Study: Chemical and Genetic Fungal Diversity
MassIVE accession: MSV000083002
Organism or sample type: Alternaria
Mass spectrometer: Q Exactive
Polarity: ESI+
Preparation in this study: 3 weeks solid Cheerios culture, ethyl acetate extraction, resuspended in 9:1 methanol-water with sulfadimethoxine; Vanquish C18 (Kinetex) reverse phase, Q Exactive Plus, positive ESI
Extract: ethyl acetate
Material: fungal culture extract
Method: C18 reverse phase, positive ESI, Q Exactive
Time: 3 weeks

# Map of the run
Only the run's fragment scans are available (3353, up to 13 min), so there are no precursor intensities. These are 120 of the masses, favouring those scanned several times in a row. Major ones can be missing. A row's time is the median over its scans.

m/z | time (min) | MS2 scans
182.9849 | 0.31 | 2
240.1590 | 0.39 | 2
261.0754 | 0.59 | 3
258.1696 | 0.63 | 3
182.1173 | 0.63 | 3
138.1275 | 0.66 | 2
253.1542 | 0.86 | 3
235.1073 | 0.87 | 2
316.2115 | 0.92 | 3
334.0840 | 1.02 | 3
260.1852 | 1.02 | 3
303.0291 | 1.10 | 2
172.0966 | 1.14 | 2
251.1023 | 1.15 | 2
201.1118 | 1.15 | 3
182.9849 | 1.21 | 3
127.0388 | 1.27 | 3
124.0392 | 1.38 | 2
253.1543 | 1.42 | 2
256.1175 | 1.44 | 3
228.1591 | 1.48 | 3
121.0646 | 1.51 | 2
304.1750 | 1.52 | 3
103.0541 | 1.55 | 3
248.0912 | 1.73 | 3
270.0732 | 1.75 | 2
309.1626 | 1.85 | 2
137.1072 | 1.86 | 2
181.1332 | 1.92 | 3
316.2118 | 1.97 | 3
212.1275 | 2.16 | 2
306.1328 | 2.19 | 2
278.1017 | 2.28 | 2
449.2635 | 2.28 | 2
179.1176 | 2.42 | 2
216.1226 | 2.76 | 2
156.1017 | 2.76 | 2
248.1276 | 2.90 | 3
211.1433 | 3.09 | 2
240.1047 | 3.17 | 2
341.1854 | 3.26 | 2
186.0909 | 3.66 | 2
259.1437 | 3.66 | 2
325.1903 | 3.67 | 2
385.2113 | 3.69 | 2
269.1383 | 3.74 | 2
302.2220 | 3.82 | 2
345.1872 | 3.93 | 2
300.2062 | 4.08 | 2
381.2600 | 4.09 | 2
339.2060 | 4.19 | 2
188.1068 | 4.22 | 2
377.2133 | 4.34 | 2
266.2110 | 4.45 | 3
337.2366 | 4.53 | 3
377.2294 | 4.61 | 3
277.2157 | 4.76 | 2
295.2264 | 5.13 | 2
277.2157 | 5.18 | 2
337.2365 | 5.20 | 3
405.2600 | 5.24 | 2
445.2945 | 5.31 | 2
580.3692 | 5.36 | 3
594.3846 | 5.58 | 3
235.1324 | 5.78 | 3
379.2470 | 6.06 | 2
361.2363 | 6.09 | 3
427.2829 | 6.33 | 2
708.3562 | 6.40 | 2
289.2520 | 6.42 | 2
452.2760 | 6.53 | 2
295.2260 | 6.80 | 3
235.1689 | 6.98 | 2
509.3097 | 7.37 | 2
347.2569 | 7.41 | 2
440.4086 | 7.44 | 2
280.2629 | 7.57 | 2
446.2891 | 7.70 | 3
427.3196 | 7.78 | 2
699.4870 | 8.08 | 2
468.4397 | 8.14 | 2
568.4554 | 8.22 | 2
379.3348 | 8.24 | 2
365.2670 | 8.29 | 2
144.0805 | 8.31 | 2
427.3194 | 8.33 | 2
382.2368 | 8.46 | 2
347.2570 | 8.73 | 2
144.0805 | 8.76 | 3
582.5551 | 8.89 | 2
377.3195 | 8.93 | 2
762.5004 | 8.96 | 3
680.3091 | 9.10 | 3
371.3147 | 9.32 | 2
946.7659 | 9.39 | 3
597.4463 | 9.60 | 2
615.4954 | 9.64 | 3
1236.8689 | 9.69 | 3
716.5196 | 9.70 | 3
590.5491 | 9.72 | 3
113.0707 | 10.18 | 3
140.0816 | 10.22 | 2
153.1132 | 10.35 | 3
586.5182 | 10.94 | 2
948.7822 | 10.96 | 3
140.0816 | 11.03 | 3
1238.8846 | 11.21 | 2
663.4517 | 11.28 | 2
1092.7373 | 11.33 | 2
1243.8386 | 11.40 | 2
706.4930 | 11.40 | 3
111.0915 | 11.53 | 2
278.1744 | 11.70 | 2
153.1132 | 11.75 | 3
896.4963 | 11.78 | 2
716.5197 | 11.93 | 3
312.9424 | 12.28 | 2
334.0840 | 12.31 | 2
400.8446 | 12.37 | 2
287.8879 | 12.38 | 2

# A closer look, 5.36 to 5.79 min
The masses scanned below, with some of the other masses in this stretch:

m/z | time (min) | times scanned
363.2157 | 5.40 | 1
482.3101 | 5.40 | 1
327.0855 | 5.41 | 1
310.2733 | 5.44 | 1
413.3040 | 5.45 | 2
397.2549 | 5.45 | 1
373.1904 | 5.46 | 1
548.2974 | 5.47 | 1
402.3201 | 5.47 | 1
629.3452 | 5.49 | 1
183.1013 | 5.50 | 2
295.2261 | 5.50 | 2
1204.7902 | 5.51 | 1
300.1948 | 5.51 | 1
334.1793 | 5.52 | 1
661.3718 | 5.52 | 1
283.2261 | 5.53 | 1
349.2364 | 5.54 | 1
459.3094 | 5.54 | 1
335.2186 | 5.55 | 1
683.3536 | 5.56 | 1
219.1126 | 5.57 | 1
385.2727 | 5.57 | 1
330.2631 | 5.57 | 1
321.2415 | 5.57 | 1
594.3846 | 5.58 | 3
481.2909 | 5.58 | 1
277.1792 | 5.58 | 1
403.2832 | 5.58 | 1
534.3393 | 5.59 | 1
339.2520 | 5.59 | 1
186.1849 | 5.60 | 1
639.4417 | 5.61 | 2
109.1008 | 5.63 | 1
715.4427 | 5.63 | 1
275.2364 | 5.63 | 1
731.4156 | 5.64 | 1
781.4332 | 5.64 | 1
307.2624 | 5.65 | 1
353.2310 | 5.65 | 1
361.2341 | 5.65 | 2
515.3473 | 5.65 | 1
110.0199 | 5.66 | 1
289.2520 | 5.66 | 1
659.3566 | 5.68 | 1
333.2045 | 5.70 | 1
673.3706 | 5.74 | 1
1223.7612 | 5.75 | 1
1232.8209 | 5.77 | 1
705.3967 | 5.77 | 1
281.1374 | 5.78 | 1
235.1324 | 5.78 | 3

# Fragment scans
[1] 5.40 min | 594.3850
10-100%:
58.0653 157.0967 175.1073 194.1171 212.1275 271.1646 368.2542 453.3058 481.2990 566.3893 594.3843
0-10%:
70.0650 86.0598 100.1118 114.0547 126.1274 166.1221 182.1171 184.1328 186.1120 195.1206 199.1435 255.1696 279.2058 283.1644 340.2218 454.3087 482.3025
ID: Ion C30H52N5O7+, likely [M+H]+ of C30H51N5O7; structure open. (p = 1.00).
Fragment ions:
  m/z 58.0653 C3H8N+
  m/z 70.0650 C4H8N+
  m/z 100.1118 C6H14N+
  m/z 114.0547 C5H8NO2+
  m/z 126.1274 C8H16N+
  m/z 157.0967 C7H13N2O2+
  m/z 166.1221 C10H16NO+
  m/z 175.1073 C7H15N2O3+
  m/z 184.1328 C10H18NO2+
  m/z 186.1120 C9H16NO3+
  m/z 194.1171 C11H16NO2+
  m/z 199.1435 C10H19N2O2+
  m/z 212.1275 C11H18NO3+
  m/z 255.1696 C13H23N2O3+
  m/z 271.1646 C13H23N2O4+
  m/z 279.2058 C16H27N2O2+
  m/z 283.1644 C14H23N2O4+
  m/z 340.2218 C17H30N3O4+
  m/z 368.2542 C19H34N3O4+
  m/z 453.3058 C23H41N4O5+
  m/z 566.3893 C29H52N5O6+ loss of CO
  m/z 594.3843 C30H52N5O7+ precursor
Possible structures for C30H51N5O7 [M+H]+ (probability):
  Destruxin B, CCC(C)C1N=C(O)C2CCCN2C(=O)C(CC(C)C)OC(=O)CCN=C(O)C(C)N(C)C(=O)C(C(C)C)N(C)C1=O, p=0.11
  Bursaphelocide-B, CCC(C)C1N=C(O)C2CCCN2C(=O)C(C(C)CC)OC(=O)CCN=C(O)C(C)N(C)C(=O)C(C(C)C)N(C)C1=O, p=0.04
  something else, p=0.85

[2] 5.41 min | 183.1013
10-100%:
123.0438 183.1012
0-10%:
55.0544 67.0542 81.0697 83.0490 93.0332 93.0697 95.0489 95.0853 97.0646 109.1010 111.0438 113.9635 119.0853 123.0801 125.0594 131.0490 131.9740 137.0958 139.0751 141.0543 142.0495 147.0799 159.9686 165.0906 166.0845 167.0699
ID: The ion is C10H15O3+. (p = 1.00).
Fragment ions:
  m/z 55.0544 C4H7+
  m/z 67.0542 C5H7+
  m/z 81.0697 C6H9+
  m/z 83.0490 C5H7O+
  m/z 93.0332 C6H5O+ loss of C4H10O2
  m/z 93.0697 C7H9+ loss of C3H6O3
  m/z 95.0489 C6H7O+ loss of C4H8O2
  m/z 95.0853 C7H11+ loss of C3H4O3
  m/z 97.0646 C6H9O+ loss of C4H6O2
  m/z 109.1010 C8H13+ loss of C2H2O3
  m/z 111.0438 C6H7O2+ loss of C4H8O
  m/z 119.0853 C9H11+ loss of CH2O2 + H2O
  m/z 123.0438 C7H7O2+ loss of C3H8O
  m/z 123.0801 C8H11O+ loss of C2H4O2
  m/z 125.0594 C7H9O2+ loss of C3H6O
  m/z 131.0490 C9H7O+
  m/z 137.0958 C9H13O+ loss of CH2O2
  m/z 139.0751 C8H11O2+ loss of C2H4O
  m/z 141.0543 C7H9O3+ loss of C3H6
  m/z 147.0799 C10H11O+ loss of 2 H2O
  m/z 165.0906 C10H13O2+ loss of H2O
  m/z 167.0699 C9H11O3+ loss of CH4
  m/z 183.1012 C10H15O3+ precursor

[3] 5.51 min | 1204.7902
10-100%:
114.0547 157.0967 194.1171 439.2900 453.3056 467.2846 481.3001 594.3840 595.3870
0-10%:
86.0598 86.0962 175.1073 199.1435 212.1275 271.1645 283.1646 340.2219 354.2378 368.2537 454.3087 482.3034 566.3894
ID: Comes out with scan 1, and together they fit one molecule, C30H51N5O7, as [M+H]+ there and [2M+NH4]+ here. That would make the ion C60H106N11O14+.
Fragment ions:
  m/z 86.0598 C4H8NO+
  m/z 114.0547 C5H8NO2+
  m/z 157.0967 C7H13N2O2+
  m/z 175.1073 C7H15N2O3+
  m/z 194.1171 C11H16NO2+
  m/z 199.1435 C10H19N2O2+
  m/z 212.1275 C11H18NO3+
  m/z 271.1645 C13H23N2O4+
  m/z 340.2219 C17H30N3O4+

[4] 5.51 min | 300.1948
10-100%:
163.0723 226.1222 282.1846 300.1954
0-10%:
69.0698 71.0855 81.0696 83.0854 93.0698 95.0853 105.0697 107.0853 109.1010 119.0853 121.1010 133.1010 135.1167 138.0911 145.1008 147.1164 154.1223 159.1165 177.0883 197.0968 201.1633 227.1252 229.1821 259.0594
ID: Ion C19H26NO2+, likely [M+H]+ of C19H25NO2; structure open. (p = 0.80).
Fragment ions:
  m/z 81.0696 C6H9+
  m/z 95.0853 C7H11+
  m/z 105.0697 C8H9+
  m/z 107.0853 C8H11+
  m/z 109.1010 C8H13+
  m/z 133.1010 C10H13+
  m/z 226.1222 C15H16NO+ loss of C4H10O
  m/z 282.1846 C19H24NO+ loss of H2O
  m/z 300.1954 C19H26NO2+ precursor

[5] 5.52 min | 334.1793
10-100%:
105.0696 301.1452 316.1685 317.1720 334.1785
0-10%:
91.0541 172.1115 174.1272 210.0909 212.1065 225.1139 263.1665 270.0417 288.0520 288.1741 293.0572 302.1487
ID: Ion C22H24NO2+, likely [M+H]+ of C22H23NO2; structure open. (p = 0.89).
Fragment ions:
  m/z 105.0696 C8H9+
  m/z 212.1065 C14H14NO+
  m/z 288.1741 C21H22N+ loss of CH2O2
  m/z 301.1452 C21H19NO+•
  m/z 316.1685 C22H22NO+ loss of H2O
  m/z 334.1785 C22H24NO2+ precursor

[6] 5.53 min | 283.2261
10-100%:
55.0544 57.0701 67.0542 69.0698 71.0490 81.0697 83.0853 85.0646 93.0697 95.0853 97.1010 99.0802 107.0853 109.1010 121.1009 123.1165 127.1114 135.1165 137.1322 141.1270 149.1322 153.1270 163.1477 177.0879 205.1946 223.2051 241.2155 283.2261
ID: The ion is C17H31O3+. (p = 0.99).
Fragment ions:
  m/z 55.0544 C4H7+
  m/z 57.0701 C4H9+
  m/z 67.0542 C5H7+
  m/z 69.0698 C5H9+
  m/z 71.0490 C4H7O+
  m/z 81.0697 C6H9+
  m/z 83.0853 C6H11+
  m/z 85.0646 C5H9O+
  m/z 93.0697 C7H9+
  m/z 95.0853 C7H11+
  m/z 97.1010 C7H13+
  m/z 99.0802 C6H11O+
  m/z 107.0853 C8H11+
  m/z 109.1010 C8H13+
  m/z 121.1009 C9H13+
  m/z 123.1165 C9H15+
  m/z 127.1114 C8H15O+
  m/z 135.1165 C10H15+
  m/z 137.1322 C10H17+
  m/z 141.1270 C9H17O+
  m/z 149.1322 C11H17+
  m/z 153.1270 C10H17O+
  m/z 163.1477 C12H19+
  m/z 205.1946 C15H25+ loss of C2H6O3
  m/z 223.2051 C15H27O+ loss of C2H4O2
  m/z 241.2155 C15H29O2+ loss of C2H2O
  m/z 283.2261 C17H31O3+ precursor

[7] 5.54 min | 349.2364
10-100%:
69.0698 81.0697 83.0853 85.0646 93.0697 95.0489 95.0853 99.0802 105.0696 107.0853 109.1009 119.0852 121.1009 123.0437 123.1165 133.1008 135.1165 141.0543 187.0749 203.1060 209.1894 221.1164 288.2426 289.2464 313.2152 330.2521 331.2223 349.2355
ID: Ion C21H33O4+, likely [M+H]+ of C21H32O4; structure open. (p = 0.72).
Fragment ions:
  m/z 69.0698 C5H9+
  m/z 81.0697 C6H9+
  m/z 83.0853 C6H11+
  m/z 85.0646 C5H9O+
  m/z 93.0697 C7H9+
  m/z 95.0489 C6H7O+
  m/z 95.0853 C7H11+
  m/z 99.0802 C6H11O+
  m/z 105.0696 C8H9+
  m/z 107.0853 C8H11+
  m/z 109.1009 C8H13+
  m/z 119.0852 C9H11+
  m/z 121.1009 C9H13+
  m/z 123.0437 C7H7O2+
  m/z 123.1165 C9H15+
  m/z 133.1008 C10H13+
  m/z 135.1165 C10H15+
  m/z 141.0543 C7H9O3+
  m/z 187.0749 C12H11O2+
  m/z 203.1060 C13H15O2+
  m/z 209.1894 C14H25O+
  m/z 221.1164 C13H17O3+
  m/z 313.2152 C21H29O2+ loss of 2 H2O
  m/z 349.2355 C21H33O4+ precursor

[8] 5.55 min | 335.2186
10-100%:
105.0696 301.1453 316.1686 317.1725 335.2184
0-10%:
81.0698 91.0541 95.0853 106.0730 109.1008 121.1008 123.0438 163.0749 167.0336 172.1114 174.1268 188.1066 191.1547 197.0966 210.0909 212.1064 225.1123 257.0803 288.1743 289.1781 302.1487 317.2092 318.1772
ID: Best ion formula, uncertain: C18H32NaO4+. This scan alone may not settle the call.

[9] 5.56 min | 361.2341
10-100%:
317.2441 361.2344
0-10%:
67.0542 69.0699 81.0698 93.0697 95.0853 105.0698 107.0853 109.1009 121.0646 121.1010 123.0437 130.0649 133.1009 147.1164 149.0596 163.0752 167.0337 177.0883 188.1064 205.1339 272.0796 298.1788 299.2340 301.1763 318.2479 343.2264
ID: Ion C20H34NaO4+, likely [M+Na]+ of C20H34O4; structure open. (p = 0.97).
Fragment ions:
  m/z 67.0542 C5H7+
  m/z 69.0699 C5H9+
  m/z 81.0698 C6H9+
  m/z 93.0697 C7H9+
  m/z 95.0853 C7H11+
  m/z 105.0698 C8H9+
  m/z 107.0853 C8H11+
  m/z 109.1009 C8H13+
  m/z 121.1010 C9H13+
  m/z 123.0437 C7H7O2+
  m/z 163.0752 C10H11O2+
  m/z 177.0883 C9H14NaO2+
  m/z 299.2340 C19H32NaO+ loss of CH2O3
  m/z 301.1763 C17H26NaO3+ loss of C3H8O
  m/z 317.2441 C19H34NaO2+ loss of CO2
  m/z 361.2344 C20H34NaO4+ precursor

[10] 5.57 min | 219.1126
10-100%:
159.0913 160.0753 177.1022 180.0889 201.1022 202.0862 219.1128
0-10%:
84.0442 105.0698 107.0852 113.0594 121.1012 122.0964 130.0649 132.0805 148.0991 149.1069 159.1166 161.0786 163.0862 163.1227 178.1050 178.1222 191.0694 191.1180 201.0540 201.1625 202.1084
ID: Ion C12H15N2O2+, likely [M+H]+ of C12H14N2O2; structure open. (p = 0.80). Class: Indoles and derivatives.
Fragment ions:
  m/z 84.0442 C4H6NO+
  m/z 105.0698 C8H9+
  m/z 132.0805 C9H10N+ loss of C3H5NO2
  m/z 148.0991 C9H12N2+•
  m/z 149.1069 C9H13N2+ loss of C3H2O2
  m/z 159.0913 C10H11N2+ loss of C2H4O2
  m/z 160.0753 C10H10NO+ loss of C2H5NO
  m/z 163.0862 C9H11N2O+ loss of C3H4O
  m/z 177.1022 C10H13N2O+ loss of C2H2O
  m/z 180.0889 C9H12N2O2+•
  m/z 191.1180 C11H15N2O+ loss of CO
  m/z 201.1022 C12H13N2O+ loss of H2O
  m/z 202.0862 C12H12NO2+ loss of NH3
  m/z 219.1128 C12H15N2O2+ precursor

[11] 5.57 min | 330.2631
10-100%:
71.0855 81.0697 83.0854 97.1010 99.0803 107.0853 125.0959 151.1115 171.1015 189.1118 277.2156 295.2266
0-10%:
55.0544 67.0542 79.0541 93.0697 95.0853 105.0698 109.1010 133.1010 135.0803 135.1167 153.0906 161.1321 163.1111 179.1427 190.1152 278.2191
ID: The ion is C18H36NO4+. (p = 1.00).
Fragment ions:
  m/z 55.0544 C4H7+
  m/z 67.0542 C5H7+
  m/z 71.0855 C5H11+
  m/z 79.0541 C6H7+
  m/z 81.0697 C6H9+
  m/z 83.0854 C6H11+
  m/z 93.0697 C7H9+
  m/z 95.0853 C7H11+
  m/z 97.1010 C7H13+
  m/z 99.0803 C6H11O+
  m/z 105.0698 C8H9+
  m/z 107.0853 C8H11+
  m/z 109.1010 C8H13+
  m/z 125.0959 C8H13O+
  m/z 133.1010 C10H13+
  m/z 135.0803 C9H11O+
  m/z 135.1167 C10H15+
  m/z 151.1115 C10H15O+
  m/z 153.0906 C9H13O2+
  m/z 161.1321 C12H17+
  m/z 163.1111 C11H15O+
  m/z 171.1015 C9H15O3+
  m/z 179.1427 C12H19O+
  m/z 189.1118 C9H17O4+
  m/z 277.2156 C18H29O2+ loss of 2 H2O + NH3
  m/z 295.2266 C18H31O3+ loss of H2O + NH3

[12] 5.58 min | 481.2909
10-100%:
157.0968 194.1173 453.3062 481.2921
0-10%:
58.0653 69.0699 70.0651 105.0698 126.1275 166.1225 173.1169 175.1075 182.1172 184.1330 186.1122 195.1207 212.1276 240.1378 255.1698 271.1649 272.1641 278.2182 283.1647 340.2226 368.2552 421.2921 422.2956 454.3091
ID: Small ions: 166.1225 C10H16NO+, 157.0968 C7H13N2O2+, 70.0651 C4H8N+, 58.0653 C3H8N+.

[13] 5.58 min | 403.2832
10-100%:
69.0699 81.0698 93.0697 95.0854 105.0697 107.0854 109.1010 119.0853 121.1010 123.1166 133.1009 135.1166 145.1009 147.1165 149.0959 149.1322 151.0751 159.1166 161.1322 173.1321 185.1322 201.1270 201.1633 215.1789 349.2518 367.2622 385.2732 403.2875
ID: [M+H]+ of C25H38O4; best candidate, uncertain: terpestacin, CC1=CCC2(C)C(=O)C(O)=C(C(C)CO)C2CC=C(C)C(O)CCC(C)=CCC1. (p = 0.51).
Fragment ions:
  m/z 69.0699 C5H9+
  m/z 81.0698 C6H9+
  m/z 93.0697 C7H9+
  m/z 95.0854 C7H11+
  m/z 105.0697 C8H9+
  m/z 107.0854 C8H11+
  m/z 109.1010 C8H13+
  m/z 119.0853 C9H11+
  m/z 121.1010 C9H13+
  m/z 123.1166 C9H15+
  m/z 133.1009 C10H13+
  m/z 135.1166 C10H15+
  m/z 145.1009 C11H13+
  m/z 147.1165 C11H15+
  m/z 149.0959 C10H13O+
  m/z 149.1322 C11H17+
  m/z 151.0751 C9H11O2+
  m/z 159.1166 C12H15+
  m/z 161.1322 C12H17+
  m/z 173.1321 C13H17+
  m/z 185.1322 C14H17+
  m/z 201.1270 C14H17O+
  m/z 201.1633 C15H21+
  m/z 215.1789 C16H23+
  m/z 349.2518 C25H33O+ loss of 3 H2O
  m/z 367.2622 C25H35O2+ loss of 2 H2O
  m/z 385.2732 C25H37O3+ loss of H2O
  m/z 403.2875 C25H39O4+ precursor
Possible structures for C25H38O4 [M+H]+ (probability):
  terpestacin, CC1=CCC2(C)C(=O)C(O)=C(C(C)CO)C2CC=C(C)C(O)CCC(C)=CCC1, p=0.51
  something else, p=0.49

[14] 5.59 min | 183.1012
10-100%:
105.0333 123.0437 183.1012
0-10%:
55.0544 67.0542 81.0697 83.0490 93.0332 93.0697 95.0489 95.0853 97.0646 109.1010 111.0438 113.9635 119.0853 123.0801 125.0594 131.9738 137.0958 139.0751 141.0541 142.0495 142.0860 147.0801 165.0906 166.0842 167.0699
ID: The ion is C10H15O3+. (p = 1.00).
Fragment ions:
  m/z 55.0544 C4H7+
  m/z 67.0542 C5H7+
  m/z 81.0697 C6H9+
  m/z 83.0490 C5H7O+
  m/z 93.0332 C6H5O+ loss of C4H10O2
  m/z 93.0697 C7H9+ loss of C3H6O3
  m/z 95.0489 C6H7O+ loss of C4H8O2
  m/z 95.0853 C7H11+ loss of C3H4O3
  m/z 97.0646 C6H9O+ loss of C4H6O2
  m/z 105.0333 C7H5O+
  m/z 109.1010 C8H13+ loss of C2H2O3
  m/z 111.0438 C6H7O2+ loss of C4H8O
  m/z 119.0853 C9H11+ loss of CH2O2 + H2O
  m/z 123.0437 C7H7O2+ loss of C3H8O
  m/z 123.0801 C8H11O+ loss of C2H4O2
  m/z 125.0594 C7H9O2+ loss of C3H6O
  m/z 137.0958 C9H13O+ loss of CH2O2
  m/z 139.0751 C8H11O2+ loss of C2H4O
  m/z 141.0541 C7H9O3+ loss of C3H6
  m/z 147.0801 C10H11O+ loss of 2 H2O
  m/z 165.0906 C10H13O2+ loss of H2O
  m/z 167.0699 C9H11O3+ loss of CH4
  m/z 183.1012 C10H15O3+ precursor

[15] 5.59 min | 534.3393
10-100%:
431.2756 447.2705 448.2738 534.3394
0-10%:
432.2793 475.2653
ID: Tentative formulas, best first: C23H53NO10P+ 0.77. If C23H53NO10P+: fragment formulas: 475.2653 C20H44O10P+, 447.2705 C19H44O9P+, 431.2756 C19H44O8P+.

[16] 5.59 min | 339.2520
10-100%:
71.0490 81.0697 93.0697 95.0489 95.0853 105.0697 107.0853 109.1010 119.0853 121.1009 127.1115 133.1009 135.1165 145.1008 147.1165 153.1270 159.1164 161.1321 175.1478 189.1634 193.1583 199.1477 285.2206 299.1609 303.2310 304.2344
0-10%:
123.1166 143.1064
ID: Elutes with scan 9, and together they fit one molecule, C20H34O4, as [M+Na]+ there and [M+H]+ here. The ion is then C20H35O4+.
Fragment ions:
  m/z 71.0490 C4H7O+
  m/z 81.0697 C6H9+
  m/z 93.0697 C7H9+
  m/z 95.0489 C6H7O+
  m/z 95.0853 C7H11+
  m/z 105.0697 C8H9+
  m/z 107.0853 C8H11+
  m/z 109.1010 C8H13+
  m/z 119.0853 C9H11+
  m/z 121.1009 C9H13+
  m/z 123.1166 C9H15+
  m/z 127.1115 C8H15O+
  m/z 133.1009 C10H13+
  m/z 135.1165 C10H15+
  m/z 143.1064 C8H15O2+
  m/z 145.1008 C11H13+
  m/z 147.1165 C11H15+
  m/z 153.1270 C10H17O+
  m/z 159.1164 C12H15+
  m/z 161.1321 C12H17+
  m/z 175.1478 C13H19+
  m/z 189.1634 C14H21+
  m/z 193.1583 C13H21O+
  m/z 285.2206 C20H29O+ loss of 3 H2O
  m/z 303.2310 C20H31O2+ loss of 2 H2O

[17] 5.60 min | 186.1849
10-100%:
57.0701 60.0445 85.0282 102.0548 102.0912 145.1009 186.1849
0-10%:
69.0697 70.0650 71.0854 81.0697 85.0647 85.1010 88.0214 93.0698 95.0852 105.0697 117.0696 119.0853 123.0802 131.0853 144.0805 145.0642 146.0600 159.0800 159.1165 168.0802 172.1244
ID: Ion C11H24NO+, likely [M+H]+ of C11H23NO; structure open. (p = 0.81).
Fragment ions:
  m/z 57.0701 C4H9+
  m/z 60.0445 C2H6NO+
  m/z 69.0697 C5H9+
  m/z 70.0650 C4H8N+
  m/z 71.0854 C5H11+
  m/z 81.0697 C6H9+
  m/z 85.0647 C5H9O+
  m/z 85.1010 C6H13+
  m/z 93.0698 C7H9+
  m/z 95.0852 C7H11+
  m/z 102.0912 C5H12NO+ loss of C6H12
  m/z 186.1849 C11H24NO+ precursor

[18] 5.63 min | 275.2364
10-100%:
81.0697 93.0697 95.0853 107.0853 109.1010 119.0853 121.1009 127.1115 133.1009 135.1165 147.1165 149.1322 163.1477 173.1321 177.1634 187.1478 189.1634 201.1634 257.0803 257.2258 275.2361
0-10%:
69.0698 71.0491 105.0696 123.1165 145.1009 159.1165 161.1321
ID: The ion is C19H31O+. (p = 1.00).
Fragment ions:
  m/z 69.0698 C5H9+
  m/z 71.0491 C4H7O+
  m/z 81.0697 C6H9+
  m/z 93.0697 C7H9+
  m/z 95.0853 C7H11+
  m/z 105.0696 C8H9+
  m/z 107.0853 C8H11+
  m/z 109.1010 C8H13+
  m/z 119.0853 C9H11+
  m/z 121.1009 C9H13+
  m/z 123.1165 C9H15+
  m/z 127.1115 C8H15O+
  m/z 133.1009 C10H13+
  m/z 135.1165 C10H15+
  m/z 145.1009 C11H13+
  m/z 147.1165 C11H15+
  m/z 149.1322 C11H17+
  m/z 159.1165 C12H15+
  m/z 161.1321 C12H17+
  m/z 163.1477 C12H19+
  m/z 173.1321 C13H17+
  m/z 177.1634 C13H21+ loss of C6H10O
  m/z 187.1478 C14H19+ loss of C5H12O
  m/z 189.1634 C14H21+ loss of C5H10O
  m/z 201.1634 C15H21+ loss of C4H10O
  m/z 257.2258 C19H29+ loss of H2O
  m/z 275.2361 C19H31O+ precursor

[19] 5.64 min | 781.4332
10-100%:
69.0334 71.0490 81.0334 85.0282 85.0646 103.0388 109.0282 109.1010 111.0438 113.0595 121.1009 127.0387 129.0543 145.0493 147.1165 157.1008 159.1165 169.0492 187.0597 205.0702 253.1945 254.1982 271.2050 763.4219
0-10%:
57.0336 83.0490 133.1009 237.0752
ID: Ion C41H65O14+, likely [M+H]+ of C41H64O14; structure open. (p = 0.81). Class: Steroids and steroid derivatives.
Fragment ions:
  m/z 57.0336 C3H5O+
  m/z 69.0334 C4H5O+
  m/z 71.0490 C4H7O+
  m/z 81.0334 C5H5O+
  m/z 83.0490 C5H7O+
  m/z 85.0282 C4H5O2+
  m/z 85.0646 C5H9O+
  m/z 103.0388 C4H7O3+
  m/z 109.0282 C6H5O2+
  m/z 109.1010 C8H13+
  m/z 111.0438 C6H7O2+
  m/z 113.0595 C6H9O2+
  m/z 121.1009 C9H13+
  m/z 127.0387 C6H7O3+
  m/z 129.0543 C6H9O3+
  m/z 133.1009 C10H13+
  m/z 145.0493 C6H9O4+
  m/z 147.1165 C11H15+
  m/z 157.1008 C12H13+
  m/z 159.1165 C12H15+
  m/z 169.0492 C8H9O4+
  m/z 187.0597 C8H11O5+
  m/z 205.0702 C8H13O6+
  m/z 237.0752 C12H13O5+
  m/z 253.1945 C19H25+
  m/z 271.2050 C19H27O+

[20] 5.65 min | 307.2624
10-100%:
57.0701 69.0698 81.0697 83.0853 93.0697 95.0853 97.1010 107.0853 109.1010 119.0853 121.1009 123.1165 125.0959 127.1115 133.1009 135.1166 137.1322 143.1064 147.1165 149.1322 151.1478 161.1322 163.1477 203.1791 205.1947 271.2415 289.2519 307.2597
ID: The ion is C20H35O2+. (p = 1.00).
Fragment ions:
  m/z 57.0701 C4H9+
  m/z 69.0698 C5H9+
  m/z 81.0697 C6H9+
  m/z 83.0853 C6H11+
  m/z 93.0697 C7H9+
  m/z 95.0853 C7H11+
  m/z 97.1010 C7H13+
  m/z 107.0853 C8H11+
  m/z 109.1010 C8H13+
  m/z 119.0853 C9H11+
  m/z 121.1009 C9H13+
  m/z 123.1165 C9H15+
  m/z 125.0959 C8H13O+
  m/z 127.1115 C8H15O+
  m/z 133.1009 C10H13+
  m/z 135.1166 C10H15+
  m/z 137.1322 C10H17+
  m/z 143.1064 C8H15O2+
  m/z 147.1165 C11H15+
  m/z 149.1322 C11H17+
  m/z 151.1478 C11H19+
  m/z 161.1322 C12H17+
  m/z 163.1477 C12H19+
  m/z 203.1791 C15H23+
  m/z 205.1947 C15H25+
  m/z 271.2415 C20H31+ loss of 2 H2O
  m/z 289.2519 C20H33O+ loss of H2O
  m/z 307.2597 C20H35O2+ precursor

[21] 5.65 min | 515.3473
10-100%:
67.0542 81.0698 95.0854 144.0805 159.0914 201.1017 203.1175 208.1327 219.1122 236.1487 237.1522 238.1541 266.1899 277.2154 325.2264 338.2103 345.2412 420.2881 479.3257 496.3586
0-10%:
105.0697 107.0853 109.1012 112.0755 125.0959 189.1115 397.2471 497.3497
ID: Best ion formula, uncertain: C30H47N2O5+. (p = 0.81).
Fragment ions:
  m/z 67.0542 C5H7+
  m/z 81.0698 C6H9+
  m/z 95.0854 C7H11+
  m/z 105.0697 C8H9+
  m/z 107.0853 C8H11+
  m/z 109.1012 C8H13+
  m/z 112.0755 C6H10NO+
  m/z 125.0959 C8H13O+
  m/z 144.0805 C10H10N+
  m/z 159.0914 C10H11N2+
  m/z 189.1115 C9H17O4+
  m/z 201.1017 C12H13N2O+
  m/z 203.1175 C12H15N2O+
  m/z 208.1327 C12H18NO2+
  m/z 219.1122 C12H15N2O2+
  m/z 236.1487 C10H22NO5+
  m/z 266.1899 C19H24N+
  m/z 277.2154 C18H29O2+
  m/z 325.2264 C21H29N2O+
  m/z 338.2103 C22H28NO2+
  m/z 345.2412 C22H33O3+
  m/z 397.2471 C24H33N2O3+
  m/z 420.2881 C28H38NO2+
  m/z 479.3257 C30H43N2O3+ loss of 2 H2O
Possible structures for C30H43NO5 [M+NH4]+ (probability):
  C=CCC1C(=O)C(C)(C)C(O)CC(=O)OC(C(C)=Cc2ccccn2)CC=C(C)CCCC(C)C1O, p=0.10
  something else, p=0.90

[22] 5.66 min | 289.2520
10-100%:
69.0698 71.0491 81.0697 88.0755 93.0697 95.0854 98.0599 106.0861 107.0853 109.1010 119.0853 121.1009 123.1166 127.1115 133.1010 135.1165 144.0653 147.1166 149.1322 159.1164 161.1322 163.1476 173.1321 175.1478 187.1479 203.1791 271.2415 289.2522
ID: The ion is C20H33O+. (p = 1.00).
Fragment ions:
  m/z 69.0698 C5H9+
  m/z 71.0491 C4H7O+
  m/z 81.0697 C6H9+
  m/z 93.0697 C7H9+
  m/z 95.0854 C7H11+
  m/z 107.0853 C8H11+
  m/z 109.1010 C8H13+
  m/z 119.0853 C9H11+
  m/z 121.1009 C9H13+
  m/z 123.1166 C9H15+
  m/z 127.1115 C8H15O+
  m/z 133.1010 C10H13+
  m/z 135.1165 C10H15+
  m/z 147.1166 C11H15+
  m/z 149.1322 C11H17+
  m/z 159.1164 C12H15+
  m/z 161.1322 C12H17+
  m/z 163.1476 C12H19+
  m/z 173.1321 C13H17+
  m/z 175.1478 C13H19+
  m/z 187.1479 C14H19+
  m/z 203.1791 C15H23+ loss of C5H10O
  m/z 271.2415 C20H31+ loss of H2O
  m/z 289.2522 C20H33O+ precursor

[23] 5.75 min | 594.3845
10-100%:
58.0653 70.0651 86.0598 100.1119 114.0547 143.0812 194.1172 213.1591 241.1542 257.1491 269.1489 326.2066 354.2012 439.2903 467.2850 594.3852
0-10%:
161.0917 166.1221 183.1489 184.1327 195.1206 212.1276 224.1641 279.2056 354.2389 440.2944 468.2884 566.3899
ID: The ion is C30H52N5O7+. (p = 1.00).
Fragment ions:
  m/z 58.0653 C3H8N+
  m/z 70.0651 C4H8N+
  m/z 86.0598 C4H8NO+
  m/z 100.1119 C6H14N+
  m/z 114.0547 C5H8NO2+
  m/z 143.0812 C6H11N2O2+
  m/z 161.0917 C6H13N2O3+
  m/z 166.1221 C10H16NO+
  m/z 183.1489 C10H19N2O+
  m/z 184.1327 C10H18NO2+
  m/z 194.1172 C11H16NO2+
  m/z 212.1276 C11H18NO3+
  m/z 213.1591 C11H21N2O2+
  m/z 224.1641 C13H22NO2+
  m/z 241.1542 C12H21N2O3+
  m/z 257.1491 C12H21N2O4+
  m/z 269.1489 C13H21N2O4+
  m/z 279.2056 C16H27N2O2+
  m/z 326.2066 C16H28N3O4+
  m/z 354.2012 C17H28N3O5+
  m/z 354.2389 C18H32N3O4+
  m/z 439.2903 C22H39N4O5+
  m/z 467.2850 C23H39N4O6+
  m/z 566.3899 C29H52N5O6+ loss of CO
  m/z 594.3852 C30H52N5O7+ precursor

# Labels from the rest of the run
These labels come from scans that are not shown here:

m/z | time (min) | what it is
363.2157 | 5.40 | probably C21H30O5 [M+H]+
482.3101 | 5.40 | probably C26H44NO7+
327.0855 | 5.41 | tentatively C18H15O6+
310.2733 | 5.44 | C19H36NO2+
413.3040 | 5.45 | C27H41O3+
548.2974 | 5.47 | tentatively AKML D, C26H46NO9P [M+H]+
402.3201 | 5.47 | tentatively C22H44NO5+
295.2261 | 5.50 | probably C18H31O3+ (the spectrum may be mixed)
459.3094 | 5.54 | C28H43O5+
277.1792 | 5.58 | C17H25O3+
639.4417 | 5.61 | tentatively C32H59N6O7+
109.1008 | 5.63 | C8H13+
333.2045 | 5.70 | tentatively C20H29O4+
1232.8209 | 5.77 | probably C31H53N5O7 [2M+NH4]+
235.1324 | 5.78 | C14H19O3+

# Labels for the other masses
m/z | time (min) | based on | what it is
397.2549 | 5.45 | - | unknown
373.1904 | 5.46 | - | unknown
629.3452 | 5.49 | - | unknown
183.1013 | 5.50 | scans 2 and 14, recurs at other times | C10H15O3+ (perhaps background, or a peak's tail)
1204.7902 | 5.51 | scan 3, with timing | probably [2M+NH4]+ of the molecule that gives 594.3846 (C30H51N5O7)
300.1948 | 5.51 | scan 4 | probably C19H25NO2 [M+H]+
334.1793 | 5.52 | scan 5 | probably C22H23NO2 [M+H]+
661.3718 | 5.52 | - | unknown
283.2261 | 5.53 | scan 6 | C17H31O3+
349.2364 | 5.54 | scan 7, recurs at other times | probably C21H32O4 [M+H]+ (perhaps background, or a peak's tail)
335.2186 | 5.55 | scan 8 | tentatively C18H32NaO4+
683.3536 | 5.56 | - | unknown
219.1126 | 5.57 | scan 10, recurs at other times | probably C12H14N2O2 [M+H]+ (perhaps background, or a peak's tail)
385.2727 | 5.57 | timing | probably [M+H-H2O]+ of the molecule that gives 403.2832 (tentatively terpestacin)
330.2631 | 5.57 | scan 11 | C18H36NO4+
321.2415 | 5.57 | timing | probably [M+H-H2O]+ of the molecule that gives 339.2520 (C20H34O4)
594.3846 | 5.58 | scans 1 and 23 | probably C30H51N5O7 [M+H]+
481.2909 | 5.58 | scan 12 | unknown
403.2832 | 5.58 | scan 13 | tentatively terpestacin, C25H38O4 [M+H]+
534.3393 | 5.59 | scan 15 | unknown
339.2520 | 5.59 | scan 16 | probably C20H34O4 [M+H]+
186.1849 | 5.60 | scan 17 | probably C11H23NO [M+H]+
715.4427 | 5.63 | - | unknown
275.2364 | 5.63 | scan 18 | C19H31O+
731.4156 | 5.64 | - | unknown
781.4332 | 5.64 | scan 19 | probably C41H64O14 [M+H]+
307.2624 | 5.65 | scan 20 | C20H35O2+
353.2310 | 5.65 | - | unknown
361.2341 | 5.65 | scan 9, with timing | probably [M+Na]+ of the molecule that gives 339.2520 (C20H34O4)
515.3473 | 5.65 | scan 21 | tentatively C30H47N2O5+
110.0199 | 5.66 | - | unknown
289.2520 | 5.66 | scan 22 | C20H33O+
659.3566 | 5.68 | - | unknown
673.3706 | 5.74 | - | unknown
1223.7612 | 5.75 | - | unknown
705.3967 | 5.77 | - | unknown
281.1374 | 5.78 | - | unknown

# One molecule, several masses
- At 5.58 min, 2 masses probably come from one molecule, C30H51N5O7: 594.3846 [M+H]+ and 1204.7902 [2M+NH4]+.
- At 5.58 min, 2 masses probably come from one molecule, tentatively terpestacin (C25H38O4): 403.2832 [M+H]+ and 385.2727 [M+H-H2O]+.
- At 5.59 min, 3 masses probably come from one molecule, C20H34O4: 339.2520 [M+H]+, 361.2341 [M+Na]+ and 321.2415 [M+H-H2O]+.